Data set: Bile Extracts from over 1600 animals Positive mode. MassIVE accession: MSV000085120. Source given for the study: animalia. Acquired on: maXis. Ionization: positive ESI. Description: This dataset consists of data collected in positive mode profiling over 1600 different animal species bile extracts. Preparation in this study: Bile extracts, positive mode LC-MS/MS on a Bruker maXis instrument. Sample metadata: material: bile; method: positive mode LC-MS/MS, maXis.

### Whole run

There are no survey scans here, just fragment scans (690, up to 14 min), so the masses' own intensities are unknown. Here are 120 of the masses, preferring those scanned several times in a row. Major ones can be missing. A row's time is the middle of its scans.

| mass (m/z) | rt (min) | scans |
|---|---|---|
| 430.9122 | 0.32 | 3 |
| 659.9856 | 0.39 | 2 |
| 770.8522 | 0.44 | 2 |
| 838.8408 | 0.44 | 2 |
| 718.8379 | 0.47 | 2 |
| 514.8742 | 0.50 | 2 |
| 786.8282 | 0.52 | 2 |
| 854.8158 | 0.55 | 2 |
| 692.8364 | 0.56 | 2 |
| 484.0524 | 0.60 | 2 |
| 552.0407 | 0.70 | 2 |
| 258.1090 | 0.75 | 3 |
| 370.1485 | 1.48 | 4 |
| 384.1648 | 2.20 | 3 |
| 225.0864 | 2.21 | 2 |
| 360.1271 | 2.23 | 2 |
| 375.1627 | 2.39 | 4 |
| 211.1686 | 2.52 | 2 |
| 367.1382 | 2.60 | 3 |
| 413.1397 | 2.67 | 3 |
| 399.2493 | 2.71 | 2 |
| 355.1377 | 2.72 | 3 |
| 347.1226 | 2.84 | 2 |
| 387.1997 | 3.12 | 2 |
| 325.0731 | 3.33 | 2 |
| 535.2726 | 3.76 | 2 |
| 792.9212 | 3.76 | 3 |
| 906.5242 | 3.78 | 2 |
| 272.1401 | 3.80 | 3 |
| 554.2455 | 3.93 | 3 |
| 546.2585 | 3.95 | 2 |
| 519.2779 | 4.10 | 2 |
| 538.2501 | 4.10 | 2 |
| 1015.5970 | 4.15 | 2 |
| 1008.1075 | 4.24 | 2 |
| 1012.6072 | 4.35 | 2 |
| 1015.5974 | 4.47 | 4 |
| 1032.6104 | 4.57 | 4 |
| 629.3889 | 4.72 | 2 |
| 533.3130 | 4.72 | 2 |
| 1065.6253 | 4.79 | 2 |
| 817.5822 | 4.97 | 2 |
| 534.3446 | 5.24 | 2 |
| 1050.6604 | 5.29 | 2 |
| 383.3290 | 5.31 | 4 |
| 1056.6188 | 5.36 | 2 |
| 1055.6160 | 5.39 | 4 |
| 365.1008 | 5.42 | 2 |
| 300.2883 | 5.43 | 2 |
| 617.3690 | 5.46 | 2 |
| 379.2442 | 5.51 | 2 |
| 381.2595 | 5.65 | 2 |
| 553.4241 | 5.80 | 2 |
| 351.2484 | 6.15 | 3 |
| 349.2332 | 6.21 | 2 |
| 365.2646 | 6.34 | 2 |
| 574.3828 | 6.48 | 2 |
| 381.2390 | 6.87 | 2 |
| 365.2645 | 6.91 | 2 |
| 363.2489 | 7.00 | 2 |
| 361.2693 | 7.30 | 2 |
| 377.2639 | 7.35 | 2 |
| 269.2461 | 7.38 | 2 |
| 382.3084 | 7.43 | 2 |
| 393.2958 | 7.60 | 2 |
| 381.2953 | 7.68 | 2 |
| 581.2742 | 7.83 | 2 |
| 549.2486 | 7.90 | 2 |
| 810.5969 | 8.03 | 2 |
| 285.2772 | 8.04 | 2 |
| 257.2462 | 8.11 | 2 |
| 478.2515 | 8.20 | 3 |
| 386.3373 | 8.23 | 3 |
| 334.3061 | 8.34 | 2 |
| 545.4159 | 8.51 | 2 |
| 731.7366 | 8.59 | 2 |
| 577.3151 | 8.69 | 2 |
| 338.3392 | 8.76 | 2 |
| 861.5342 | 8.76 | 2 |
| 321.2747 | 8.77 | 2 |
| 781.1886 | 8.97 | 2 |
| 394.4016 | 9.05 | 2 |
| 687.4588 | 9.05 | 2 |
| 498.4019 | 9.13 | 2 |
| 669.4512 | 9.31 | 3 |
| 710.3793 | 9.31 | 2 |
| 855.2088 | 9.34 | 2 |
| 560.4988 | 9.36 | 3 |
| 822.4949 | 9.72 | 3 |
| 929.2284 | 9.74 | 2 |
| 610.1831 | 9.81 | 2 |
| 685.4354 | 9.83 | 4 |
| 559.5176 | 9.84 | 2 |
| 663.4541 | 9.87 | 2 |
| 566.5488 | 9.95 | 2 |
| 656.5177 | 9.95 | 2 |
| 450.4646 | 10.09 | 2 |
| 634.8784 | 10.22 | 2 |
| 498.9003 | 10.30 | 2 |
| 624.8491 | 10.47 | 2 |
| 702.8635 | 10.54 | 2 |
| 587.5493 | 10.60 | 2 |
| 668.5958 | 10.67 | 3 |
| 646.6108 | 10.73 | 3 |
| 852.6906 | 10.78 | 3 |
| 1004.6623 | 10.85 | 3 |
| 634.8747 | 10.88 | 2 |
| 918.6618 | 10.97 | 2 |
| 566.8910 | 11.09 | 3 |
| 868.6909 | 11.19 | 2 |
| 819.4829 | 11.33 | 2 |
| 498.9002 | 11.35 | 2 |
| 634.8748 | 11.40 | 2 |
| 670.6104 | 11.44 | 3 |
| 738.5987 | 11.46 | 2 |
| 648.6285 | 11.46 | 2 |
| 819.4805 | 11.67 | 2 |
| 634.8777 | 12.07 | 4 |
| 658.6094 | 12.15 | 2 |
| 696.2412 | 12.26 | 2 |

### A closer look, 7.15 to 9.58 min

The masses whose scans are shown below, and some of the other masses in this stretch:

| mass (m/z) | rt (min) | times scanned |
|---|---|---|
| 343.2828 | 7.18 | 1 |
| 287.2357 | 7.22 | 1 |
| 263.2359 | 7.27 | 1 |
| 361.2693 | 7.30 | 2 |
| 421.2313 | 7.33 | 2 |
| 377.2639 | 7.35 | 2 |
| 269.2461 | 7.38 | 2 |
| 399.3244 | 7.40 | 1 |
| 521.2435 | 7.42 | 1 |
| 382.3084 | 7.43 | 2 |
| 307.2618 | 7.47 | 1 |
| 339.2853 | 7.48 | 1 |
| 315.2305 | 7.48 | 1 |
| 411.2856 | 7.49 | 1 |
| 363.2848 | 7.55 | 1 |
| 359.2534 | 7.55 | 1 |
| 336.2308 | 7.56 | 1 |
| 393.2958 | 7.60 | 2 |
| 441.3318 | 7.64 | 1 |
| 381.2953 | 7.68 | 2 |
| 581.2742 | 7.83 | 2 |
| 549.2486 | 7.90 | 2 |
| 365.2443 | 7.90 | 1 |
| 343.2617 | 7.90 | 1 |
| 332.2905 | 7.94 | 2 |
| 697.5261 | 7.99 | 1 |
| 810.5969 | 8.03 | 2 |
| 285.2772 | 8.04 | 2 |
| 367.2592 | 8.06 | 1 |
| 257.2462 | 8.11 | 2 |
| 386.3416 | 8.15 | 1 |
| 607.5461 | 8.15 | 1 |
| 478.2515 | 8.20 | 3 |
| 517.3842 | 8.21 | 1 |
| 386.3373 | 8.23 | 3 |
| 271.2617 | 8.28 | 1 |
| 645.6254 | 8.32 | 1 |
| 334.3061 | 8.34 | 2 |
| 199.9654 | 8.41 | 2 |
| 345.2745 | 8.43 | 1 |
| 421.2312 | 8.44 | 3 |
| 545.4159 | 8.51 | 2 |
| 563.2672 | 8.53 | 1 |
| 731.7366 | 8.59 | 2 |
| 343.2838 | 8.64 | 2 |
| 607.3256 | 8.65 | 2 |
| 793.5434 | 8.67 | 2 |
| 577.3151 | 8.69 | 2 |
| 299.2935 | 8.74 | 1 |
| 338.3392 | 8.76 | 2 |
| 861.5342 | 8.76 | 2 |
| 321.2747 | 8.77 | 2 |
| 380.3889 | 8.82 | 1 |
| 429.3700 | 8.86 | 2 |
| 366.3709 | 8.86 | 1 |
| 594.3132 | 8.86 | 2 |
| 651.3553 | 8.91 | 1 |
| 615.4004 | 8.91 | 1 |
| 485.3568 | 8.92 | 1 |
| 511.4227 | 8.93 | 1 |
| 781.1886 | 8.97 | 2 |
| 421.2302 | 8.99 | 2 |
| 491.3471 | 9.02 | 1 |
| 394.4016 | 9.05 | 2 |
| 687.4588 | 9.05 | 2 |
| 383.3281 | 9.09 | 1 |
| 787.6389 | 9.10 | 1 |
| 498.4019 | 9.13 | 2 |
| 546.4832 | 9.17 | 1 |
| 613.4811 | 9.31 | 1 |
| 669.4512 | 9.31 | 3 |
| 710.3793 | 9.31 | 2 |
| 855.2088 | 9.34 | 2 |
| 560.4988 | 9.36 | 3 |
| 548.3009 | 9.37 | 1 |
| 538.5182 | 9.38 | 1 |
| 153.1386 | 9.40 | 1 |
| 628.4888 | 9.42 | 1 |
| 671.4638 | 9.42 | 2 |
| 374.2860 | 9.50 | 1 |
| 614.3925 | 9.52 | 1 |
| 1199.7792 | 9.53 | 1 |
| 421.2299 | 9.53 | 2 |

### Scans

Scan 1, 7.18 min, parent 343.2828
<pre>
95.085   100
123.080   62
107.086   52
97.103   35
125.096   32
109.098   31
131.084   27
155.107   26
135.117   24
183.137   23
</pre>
Assigned ions: 125.096 C8H13O+, 123.080 C8H11O+, 107.086 C8H11+, 95.085 C7H11+. Tentative composition C20H39O4+.

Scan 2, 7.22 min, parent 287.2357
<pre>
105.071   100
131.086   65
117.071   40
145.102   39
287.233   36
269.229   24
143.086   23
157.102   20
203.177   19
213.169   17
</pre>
Ion formula C20H31O+; adduct and structure open.

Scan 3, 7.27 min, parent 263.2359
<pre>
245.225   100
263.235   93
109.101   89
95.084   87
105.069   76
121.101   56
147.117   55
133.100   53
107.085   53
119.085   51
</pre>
Peaks explained: 245.225 C18H29+, 121.101 C9H13+, 109.101 C8H13+, 105.069 C8H9+. Ion formula C18H31O+; adduct and structure open. Class: Fatty Acyls.

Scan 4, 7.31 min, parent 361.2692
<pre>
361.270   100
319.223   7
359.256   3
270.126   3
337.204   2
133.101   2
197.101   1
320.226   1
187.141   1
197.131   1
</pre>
Mass differences fit C3H6 to 319.223. Tentative composition C21H38NaO3+. Another ion of the same compound would help confirm this.

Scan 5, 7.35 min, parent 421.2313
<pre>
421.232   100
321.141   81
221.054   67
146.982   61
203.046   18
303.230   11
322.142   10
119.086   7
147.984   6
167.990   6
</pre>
Assigned ions: 321.141 C12H27NaO6P+, 221.054 C6H15NaO5P+, 146.982 C2H5NaO4P+, 119.086 C9H11+. Ion C18H39NaO7P+, likely [M+Na]+ of C18H39O7P; structure open. Class: Organic phosphoric acids and derivatives.
Possible structures for C18H39O7P [M+Na]+ (probability): Tri(butoxyethyl)phosphate, CCCCOCCOP(=O)(OCCOCCCC)OCCOCCCC: 0.16; something else: 0.84

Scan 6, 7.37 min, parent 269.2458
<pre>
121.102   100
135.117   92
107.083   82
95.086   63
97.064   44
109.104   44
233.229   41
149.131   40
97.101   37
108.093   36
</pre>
Tentative composition C17H33O2+. A better scan would help confirm this. Some main peaks are unassigned, so the spectrum may be mixed.

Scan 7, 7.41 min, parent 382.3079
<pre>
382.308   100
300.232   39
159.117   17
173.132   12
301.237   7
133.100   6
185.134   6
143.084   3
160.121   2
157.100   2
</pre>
Peaks explained: 300.232 C20H30NO+, 173.132 C13H17+, 159.117 C12H15+, 157.100 C12H13+, 143.084 C11H11+, 133.100 C10H13+. Ion C26H40NO+, likely [M+H]+ of C26H39NO; structure open. Class: Prenol lipids.
Possible structures for C26H39NO [M+H]+ (probability): CC(C)c1ccc2c(c1)CCC1C(C)(C(=O)NC3CCCCC3)CCCC21C: 0.48; C=C1CC23CCC4C(C)(C(=O)NC5CCCCC5)CCCC4(C)C2=CCC1C3: 0.12; something else: 0.40

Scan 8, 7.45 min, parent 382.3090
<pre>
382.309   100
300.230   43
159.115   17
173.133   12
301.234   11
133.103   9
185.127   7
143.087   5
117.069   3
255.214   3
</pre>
Assigned ions: 300.230 C20H30NO+, 173.133 C13H17+, 159.115 C12H15+, 143.087 C11H11+. Ion C26H40NO+, likely [M+H]+ of C26H39NO; structure open. Class: Prenol lipids.
Possible structures for C26H39NO [M+H]+ (probability): CC(C)c1ccc2c(c1)CCC1C(C)(C(=O)NC3CCCCC3)CCCC21C: 0.48; C=C1CC23CCC4C(C)(C(=O)NC5CCCCC5)CCCC4(C)C2=CCC1C3: 0.12; something else: 0.40

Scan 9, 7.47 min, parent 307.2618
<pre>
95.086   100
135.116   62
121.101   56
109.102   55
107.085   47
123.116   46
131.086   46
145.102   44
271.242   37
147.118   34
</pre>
Assigned product ions: 135.116 C10H15+, 123.116 C9H15+, 121.101 C9H13+, 109.102 C8H13+, 107.085 C8H11+, 95.086 C7H11+. Ion formula C20H35O2+; adduct and structure open.

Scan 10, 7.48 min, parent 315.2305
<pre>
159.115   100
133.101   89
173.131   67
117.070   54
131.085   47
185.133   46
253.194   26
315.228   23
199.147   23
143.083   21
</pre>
Ion C21H31O2+, likely [M+H]+ of C21H30O2; structure open. Class: Prenol lipids.
Possible structures for C21H30O2 [M+H]+ (probability): Methyl dehydroabietate, COC(=O)C1(C)CCCC2(C)c3ccc(C(C)C)cc3CCC12: 0.45; something else: 0.55

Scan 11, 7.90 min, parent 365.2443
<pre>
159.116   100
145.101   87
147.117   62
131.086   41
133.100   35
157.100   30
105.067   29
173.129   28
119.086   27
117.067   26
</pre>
Small ions: 147.117 C11H15+, 145.101 C11H13+, 131.086 C10H11+, 119.086 C9H11+.

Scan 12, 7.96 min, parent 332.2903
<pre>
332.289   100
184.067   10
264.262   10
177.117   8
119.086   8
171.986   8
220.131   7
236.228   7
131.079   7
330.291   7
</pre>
Tentative composition C20H39NNaO+. Another ion of the same compound would help confirm this.

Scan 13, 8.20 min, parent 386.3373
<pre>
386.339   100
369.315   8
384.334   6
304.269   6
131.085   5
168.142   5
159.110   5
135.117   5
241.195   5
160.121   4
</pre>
Tentative composition C26H44NO+. A better scan would help confirm this.

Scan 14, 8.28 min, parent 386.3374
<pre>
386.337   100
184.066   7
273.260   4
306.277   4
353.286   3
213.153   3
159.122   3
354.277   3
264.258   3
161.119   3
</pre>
Tentative composition C24H45NNaO+. Another ion of the same compound would help confirm this.

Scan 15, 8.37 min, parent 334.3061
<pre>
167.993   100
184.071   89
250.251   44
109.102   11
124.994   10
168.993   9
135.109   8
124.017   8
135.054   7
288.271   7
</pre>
Small ions: 109.102 C8H13+.

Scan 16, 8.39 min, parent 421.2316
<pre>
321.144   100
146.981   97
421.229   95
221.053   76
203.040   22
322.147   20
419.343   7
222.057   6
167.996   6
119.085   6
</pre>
Fragments: 321.144 C12H27NaO6P+, 146.981 C2H5NaO4P+. Ion C18H39NaO7P+, likely [M+Na]+ of C18H39O7P; structure open. Class: Organic phosphoric acids and derivatives.
Possible structures for C18H39O7P [M+Na]+ (probability): Tri(butoxyethyl)phosphate, CCCCOCCOP(=O)(OCCOCCCC)OCCOCCCC: 0.16; something else: 0.84

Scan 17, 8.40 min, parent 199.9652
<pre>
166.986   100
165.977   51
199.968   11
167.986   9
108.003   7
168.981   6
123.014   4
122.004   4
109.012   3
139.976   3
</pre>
Ion C7H6NS3+, likely [M+H]+ of C7H5NS3; structure open.
Possible structures for C7H5NS3 [M+H]+ (probability): 2-(disulfanyl)-1,3-benzothiazole, SSc1nc2ccccc2s1: 0.38; something else: 0.62

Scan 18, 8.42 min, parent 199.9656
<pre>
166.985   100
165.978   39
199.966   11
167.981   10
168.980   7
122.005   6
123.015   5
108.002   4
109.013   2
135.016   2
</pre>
Assigned product ions: 165.978 C7H4NS2+, 122.005 C6H4NS+. Ion C7H6NS3+, likely [M+H]+ of C7H5NS3; structure open.
Possible structures for C7H5NS3 [M+H]+ (probability): 2-(disulfanyl)-1,3-benzothiazole, SSc1nc2ccccc2s1: 0.38; something else: 0.62

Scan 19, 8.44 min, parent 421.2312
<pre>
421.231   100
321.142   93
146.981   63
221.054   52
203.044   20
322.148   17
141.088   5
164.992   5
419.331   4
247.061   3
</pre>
Peaks explained: 321.142 C12H27NaO6P+, 221.054 C6H15NaO5P+, 203.044 C6H13NaO4P+, 164.992 C2H7NaO5P+, 146.981 C2H5NaO4P+, 141.088 C6H14NaO2+. Ion C18H39NaO7P+, likely [M+Na]+ of C18H39O7P; structure open. Class: Organic phosphoric acids and derivatives.
Possible structures for C18H39O7P [M+Na]+ (probability): Tri(butoxyethyl)phosphate, CCCCOCCOP(=O)(OCCOCCCC)OCCOCCCC: 0.17; something else: 0.83

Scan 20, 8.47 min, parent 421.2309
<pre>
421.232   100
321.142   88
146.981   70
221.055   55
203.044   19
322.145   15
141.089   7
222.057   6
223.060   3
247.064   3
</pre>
Assigned product ions: 321.142 C12H27NaO6P+, 221.055 C6H15NaO5P+, 203.044 C6H13NaO4P+, 146.981 C2H5NaO4P+. Ion C18H39NaO7P+, likely [M+Na]+ of C18H39O7P; structure open. Class: Organic phosphoric acids and derivatives.
Possible structures for C18H39O7P [M+Na]+ (probability): Tri(butoxyethyl)phosphate, CCCCOCCOP(=O)(OCCOCCCC)OCCOCCCC: 0.17; something else: 0.83

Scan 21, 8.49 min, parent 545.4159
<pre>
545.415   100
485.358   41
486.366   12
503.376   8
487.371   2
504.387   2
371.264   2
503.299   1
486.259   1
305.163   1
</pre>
Tentative composition C32H58NaO5+. A better scan would help confirm this.

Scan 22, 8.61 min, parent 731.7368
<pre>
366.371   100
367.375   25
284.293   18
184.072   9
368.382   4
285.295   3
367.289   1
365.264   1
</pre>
Peaks explained: 366.371 C24H48NO+, 284.293 C18H38NO+. Tentative composition C48H95N2O2+.

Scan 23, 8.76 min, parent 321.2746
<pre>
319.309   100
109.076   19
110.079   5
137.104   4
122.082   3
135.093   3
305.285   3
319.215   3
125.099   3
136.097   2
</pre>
Tentative composition C19H38NaO2+. Another ion of the same compound would help confirm this. Some main peaks are unassigned, so the spectrum may be mixed.

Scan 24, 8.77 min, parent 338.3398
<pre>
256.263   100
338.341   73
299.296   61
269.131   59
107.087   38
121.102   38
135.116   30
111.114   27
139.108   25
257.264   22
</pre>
Tentative composition C22H44NO+. A better scan would help confirm this. Some main peaks are unassigned, so the spectrum may be mixed.

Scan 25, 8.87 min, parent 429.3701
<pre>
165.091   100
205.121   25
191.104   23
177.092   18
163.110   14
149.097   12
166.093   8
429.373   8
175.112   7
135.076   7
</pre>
Assigned product ions: 205.121 C13H17O2+, 175.112 C12H15O+, 165.091 C10H13O2+, 163.110 C11H15O+, 149.097 C10H13O+. Ion formula C29H49O2+; adduct and structure open. Class: Prenol lipids.
Possible structures (probability): Cc1c(C)c2c(c(C)c1O)C=CC(C)(CCCC(C)CCCC(C)CCCC(C)C)O2 as [M+H]+: 0.12; Tocopherylquinone, CC1=C(C)C(=O)C(CCC(C)(O)CCCC(C)CCCC(C)CCCC(C)C)=C(C)C1=O as [M+H-H2O]+: 0.09; Cc1c(C)c2c(c(C)c1O)CCC(C)(CCCC(C)CCCC(C)CCCC(C)(C)O)O2 as [M+H-H2O]+: 0.04; 13-hydroxy-alpha-tocopherol, Cc1c(C)c2c(c(C)c1O)CCC(C)(CCCC(C)CCCC(C)CCCC(C)CO)O2 as [M+H-H2O]+: 0.03; something else: 0.72

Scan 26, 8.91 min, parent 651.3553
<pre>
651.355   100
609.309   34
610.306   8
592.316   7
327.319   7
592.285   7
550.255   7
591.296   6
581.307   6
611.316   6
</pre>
Mass differences fit C3H6 to 609.309, C3H9N to 592.285.

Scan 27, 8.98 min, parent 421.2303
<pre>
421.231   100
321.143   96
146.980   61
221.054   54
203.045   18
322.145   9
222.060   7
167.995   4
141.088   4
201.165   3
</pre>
Ion C18H39NaO7P+, likely [M+Na]+ of C18H39O7P; structure open. Class: Organic phosphoric acids and derivatives.
Possible structures for C18H39O7P [M+Na]+ (probability): Tri(butoxyethyl)phosphate, CCCCOCCOP(=O)(OCCOCCCC)OCCOCCCC: 0.17; something else: 0.83

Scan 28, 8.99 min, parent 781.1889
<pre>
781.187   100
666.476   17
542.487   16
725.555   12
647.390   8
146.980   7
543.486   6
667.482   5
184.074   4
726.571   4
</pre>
Likely siloxane background ion. A better scan would help confirm this.

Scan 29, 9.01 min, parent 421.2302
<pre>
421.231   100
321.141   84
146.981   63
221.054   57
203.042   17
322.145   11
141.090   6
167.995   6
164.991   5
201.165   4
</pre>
Peaks explained: 321.141 C12H27NaO6P+, 221.054 C6H15NaO5P+, 203.042 C6H13NaO4P+, 201.165 C15H21+, 164.991 C2H7NaO5P+, 146.981 C2H5NaO4P+. Ion C18H39NaO7P+, likely [M+Na]+ of C18H39O7P; structure open. Class: Organic phosphoric acids and derivatives.
Possible structures for C18H39O7P [M+Na]+ (probability): Tri(butoxyethyl)phosphate, CCCCOCCOP(=O)(OCCOCCCC)OCCOCCCC: 0.17; something else: 0.83

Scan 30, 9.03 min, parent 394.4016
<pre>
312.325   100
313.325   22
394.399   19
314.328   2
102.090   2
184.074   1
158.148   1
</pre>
Ion C26H52NO+, likely [M+H]+ of C26H51NO; structure open. Class: Fatty Acyls.
Possible structures for C26H51NO [M+H]+ (probability): CCCCCCCCCCCCCCCCCCCC(=O)NC1CCCCC1 (in silico): 0.17; something else: 0.83

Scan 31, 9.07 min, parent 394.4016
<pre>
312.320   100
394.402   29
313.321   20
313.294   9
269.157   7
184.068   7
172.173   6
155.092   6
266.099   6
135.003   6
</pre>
Tentative composition C26H52NO+. A better scan would help confirm this. Some main peaks are unassigned, so the spectrum may be mixed.

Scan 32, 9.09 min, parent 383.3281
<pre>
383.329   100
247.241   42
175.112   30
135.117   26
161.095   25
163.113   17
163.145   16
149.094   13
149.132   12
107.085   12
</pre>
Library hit: C1=C2C(CCC3(C)C2CCC3C(C)CCCC(C)C)C2(C)CCC(=O)CC2=C1; C27H42O; [M+H]+. Isomers are not excluded.

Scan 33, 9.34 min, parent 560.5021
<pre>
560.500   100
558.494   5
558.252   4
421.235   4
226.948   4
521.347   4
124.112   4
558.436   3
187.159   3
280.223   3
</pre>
Tentative composition C36H66NO3+. A better scan would help confirm this.

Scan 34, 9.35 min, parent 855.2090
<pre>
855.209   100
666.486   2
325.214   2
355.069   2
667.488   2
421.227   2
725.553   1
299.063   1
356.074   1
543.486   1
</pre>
Tentative composition C42H40NaO18+. A better scan would help confirm this.

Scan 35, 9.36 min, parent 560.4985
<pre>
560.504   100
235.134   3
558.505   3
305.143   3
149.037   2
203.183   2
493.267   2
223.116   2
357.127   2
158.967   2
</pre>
Tentative composition C36H66NO3+. A better scan would help confirm this.

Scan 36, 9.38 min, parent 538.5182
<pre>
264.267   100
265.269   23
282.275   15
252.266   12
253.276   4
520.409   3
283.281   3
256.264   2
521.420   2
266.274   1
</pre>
Marker ions: 264.267 d18:1 sphingoid base. [M+H]+ of Cer 18:1;O2/16:0, C34H67NO3; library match, given at the level the spectrum supports. Double-bond positions are not determined. Compound class: ceramide.

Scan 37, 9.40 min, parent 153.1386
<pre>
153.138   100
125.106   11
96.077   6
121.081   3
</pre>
Ion formula C9H17N2+; adduct and structure open.

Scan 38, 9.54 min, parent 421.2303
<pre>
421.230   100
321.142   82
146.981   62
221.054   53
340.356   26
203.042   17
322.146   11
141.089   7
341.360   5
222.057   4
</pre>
Assigned ions: 321.142 C12H27NaO6P+, 221.054 C6H15NaO5P+, 203.042 C6H13NaO4P+, 146.981 C2H5NaO4P+. Ion C18H39NaO7P+, likely [M+Na]+ of C18H39O7P; structure open. Class: Organic phosphoric acids and derivatives.
Possible structures for C18H39O7P [M+Na]+ (probability): Tri(butoxyethyl)phosphate, CCCCOCCOP(=O)(OCCOCCCC)OCCOCCCC: 0.17; something else: 0.83

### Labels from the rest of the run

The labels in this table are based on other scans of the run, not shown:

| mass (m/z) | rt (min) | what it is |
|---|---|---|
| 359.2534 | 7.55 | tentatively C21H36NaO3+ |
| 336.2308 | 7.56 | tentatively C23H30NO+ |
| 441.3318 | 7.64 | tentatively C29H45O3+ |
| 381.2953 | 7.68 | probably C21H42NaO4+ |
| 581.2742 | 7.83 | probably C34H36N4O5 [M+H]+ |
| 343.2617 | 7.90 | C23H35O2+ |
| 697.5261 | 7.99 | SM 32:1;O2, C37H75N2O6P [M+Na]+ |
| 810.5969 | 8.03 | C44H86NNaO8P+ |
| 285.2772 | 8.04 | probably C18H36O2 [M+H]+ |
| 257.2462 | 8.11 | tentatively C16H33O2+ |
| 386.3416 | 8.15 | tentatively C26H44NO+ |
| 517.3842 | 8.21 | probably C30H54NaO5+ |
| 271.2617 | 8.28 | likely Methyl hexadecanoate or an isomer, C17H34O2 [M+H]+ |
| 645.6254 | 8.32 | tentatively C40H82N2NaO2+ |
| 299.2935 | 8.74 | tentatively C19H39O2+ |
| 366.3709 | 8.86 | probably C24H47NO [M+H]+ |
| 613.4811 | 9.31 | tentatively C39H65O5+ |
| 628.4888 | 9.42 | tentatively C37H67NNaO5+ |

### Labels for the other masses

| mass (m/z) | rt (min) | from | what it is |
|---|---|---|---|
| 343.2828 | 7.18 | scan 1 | tentatively C20H39O4+ |
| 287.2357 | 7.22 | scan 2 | C20H31O+ |
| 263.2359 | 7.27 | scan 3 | C18H31O+ |
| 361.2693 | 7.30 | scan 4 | tentatively C21H38NaO3+ |
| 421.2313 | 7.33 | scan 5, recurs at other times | probably C18H39O7P [M+Na]+ (perhaps background, or a peak's tail) |
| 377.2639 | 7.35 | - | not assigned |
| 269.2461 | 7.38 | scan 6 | tentatively C17H33O2+ (the spectrum may be mixed) |
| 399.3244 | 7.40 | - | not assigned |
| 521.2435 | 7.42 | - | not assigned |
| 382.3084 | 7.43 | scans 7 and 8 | probably C26H39NO [M+H]+ |
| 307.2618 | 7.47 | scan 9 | C20H35O2+ |
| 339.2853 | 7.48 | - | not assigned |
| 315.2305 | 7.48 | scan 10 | probably C21H30O2 [M+H]+ |
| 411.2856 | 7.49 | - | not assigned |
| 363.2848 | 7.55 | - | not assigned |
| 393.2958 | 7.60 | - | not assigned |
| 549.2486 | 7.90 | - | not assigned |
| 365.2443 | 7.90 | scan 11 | not assigned |
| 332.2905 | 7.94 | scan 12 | tentatively C20H39NNaO+ |
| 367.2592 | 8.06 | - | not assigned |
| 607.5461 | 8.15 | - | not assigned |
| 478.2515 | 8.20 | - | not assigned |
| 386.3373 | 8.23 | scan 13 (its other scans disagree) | tentatively C26H44NO+ |
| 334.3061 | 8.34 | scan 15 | not assigned |
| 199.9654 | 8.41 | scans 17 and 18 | probably C7H5NS3 [M+H]+ |
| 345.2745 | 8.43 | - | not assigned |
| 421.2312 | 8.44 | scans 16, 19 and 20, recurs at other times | probably C18H39O7P [M+Na]+ (perhaps background, or a peak's tail) |
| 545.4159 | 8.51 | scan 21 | tentatively C32H58NaO5+ |
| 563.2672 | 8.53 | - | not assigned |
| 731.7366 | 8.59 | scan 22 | tentatively C48H95N2O2+ |
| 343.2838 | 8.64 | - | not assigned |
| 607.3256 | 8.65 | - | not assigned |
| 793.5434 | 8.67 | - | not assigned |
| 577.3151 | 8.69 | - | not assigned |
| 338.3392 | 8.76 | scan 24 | tentatively C22H44NO+ (the spectrum may be mixed) |
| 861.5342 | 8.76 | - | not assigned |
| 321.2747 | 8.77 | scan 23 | tentatively C19H38NaO2+ (the spectrum may be mixed) |
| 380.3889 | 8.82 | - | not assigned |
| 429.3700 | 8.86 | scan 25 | C29H49O2+ |
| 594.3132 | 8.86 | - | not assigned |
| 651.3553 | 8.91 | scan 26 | not assigned |
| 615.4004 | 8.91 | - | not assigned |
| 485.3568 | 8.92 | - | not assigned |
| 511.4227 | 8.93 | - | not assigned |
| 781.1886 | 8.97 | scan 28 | probably a siloxane background ion |
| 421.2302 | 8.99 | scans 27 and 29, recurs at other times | probably C18H39O7P [M+Na]+ (perhaps background, or a peak's tail) |
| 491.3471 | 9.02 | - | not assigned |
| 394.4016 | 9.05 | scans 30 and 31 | probably C26H51NO [M+H]+ |
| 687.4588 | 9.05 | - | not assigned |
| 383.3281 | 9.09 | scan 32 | putatively CC(C)CCCC(C)C1CCC2C3=CC=C4CC(=O)CCC4(C)C3CCC21C, C27H42O [M+H]+ |
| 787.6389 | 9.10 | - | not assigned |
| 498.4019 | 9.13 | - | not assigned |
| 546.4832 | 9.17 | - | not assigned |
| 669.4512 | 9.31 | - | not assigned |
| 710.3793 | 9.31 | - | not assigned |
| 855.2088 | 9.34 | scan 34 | tentatively C42H40NaO18+ |
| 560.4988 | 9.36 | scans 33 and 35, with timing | tentatively C36H66NO3+, though it may just be [M+Na]+ of the molecule that gives 538.5182 (putatively Cer 18:1;O2/16:0) |
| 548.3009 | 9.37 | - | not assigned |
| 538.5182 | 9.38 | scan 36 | putatively Cer 18:1;O2/16:0, C34H67NO3 [M+H]+ |
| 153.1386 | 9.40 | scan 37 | C9H17N2+ |
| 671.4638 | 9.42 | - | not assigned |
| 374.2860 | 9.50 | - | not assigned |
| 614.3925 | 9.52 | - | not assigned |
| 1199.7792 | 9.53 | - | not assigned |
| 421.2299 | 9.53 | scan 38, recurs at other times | probably C18H39O7P [M+Na]+ (perhaps background, or a peak's tail) |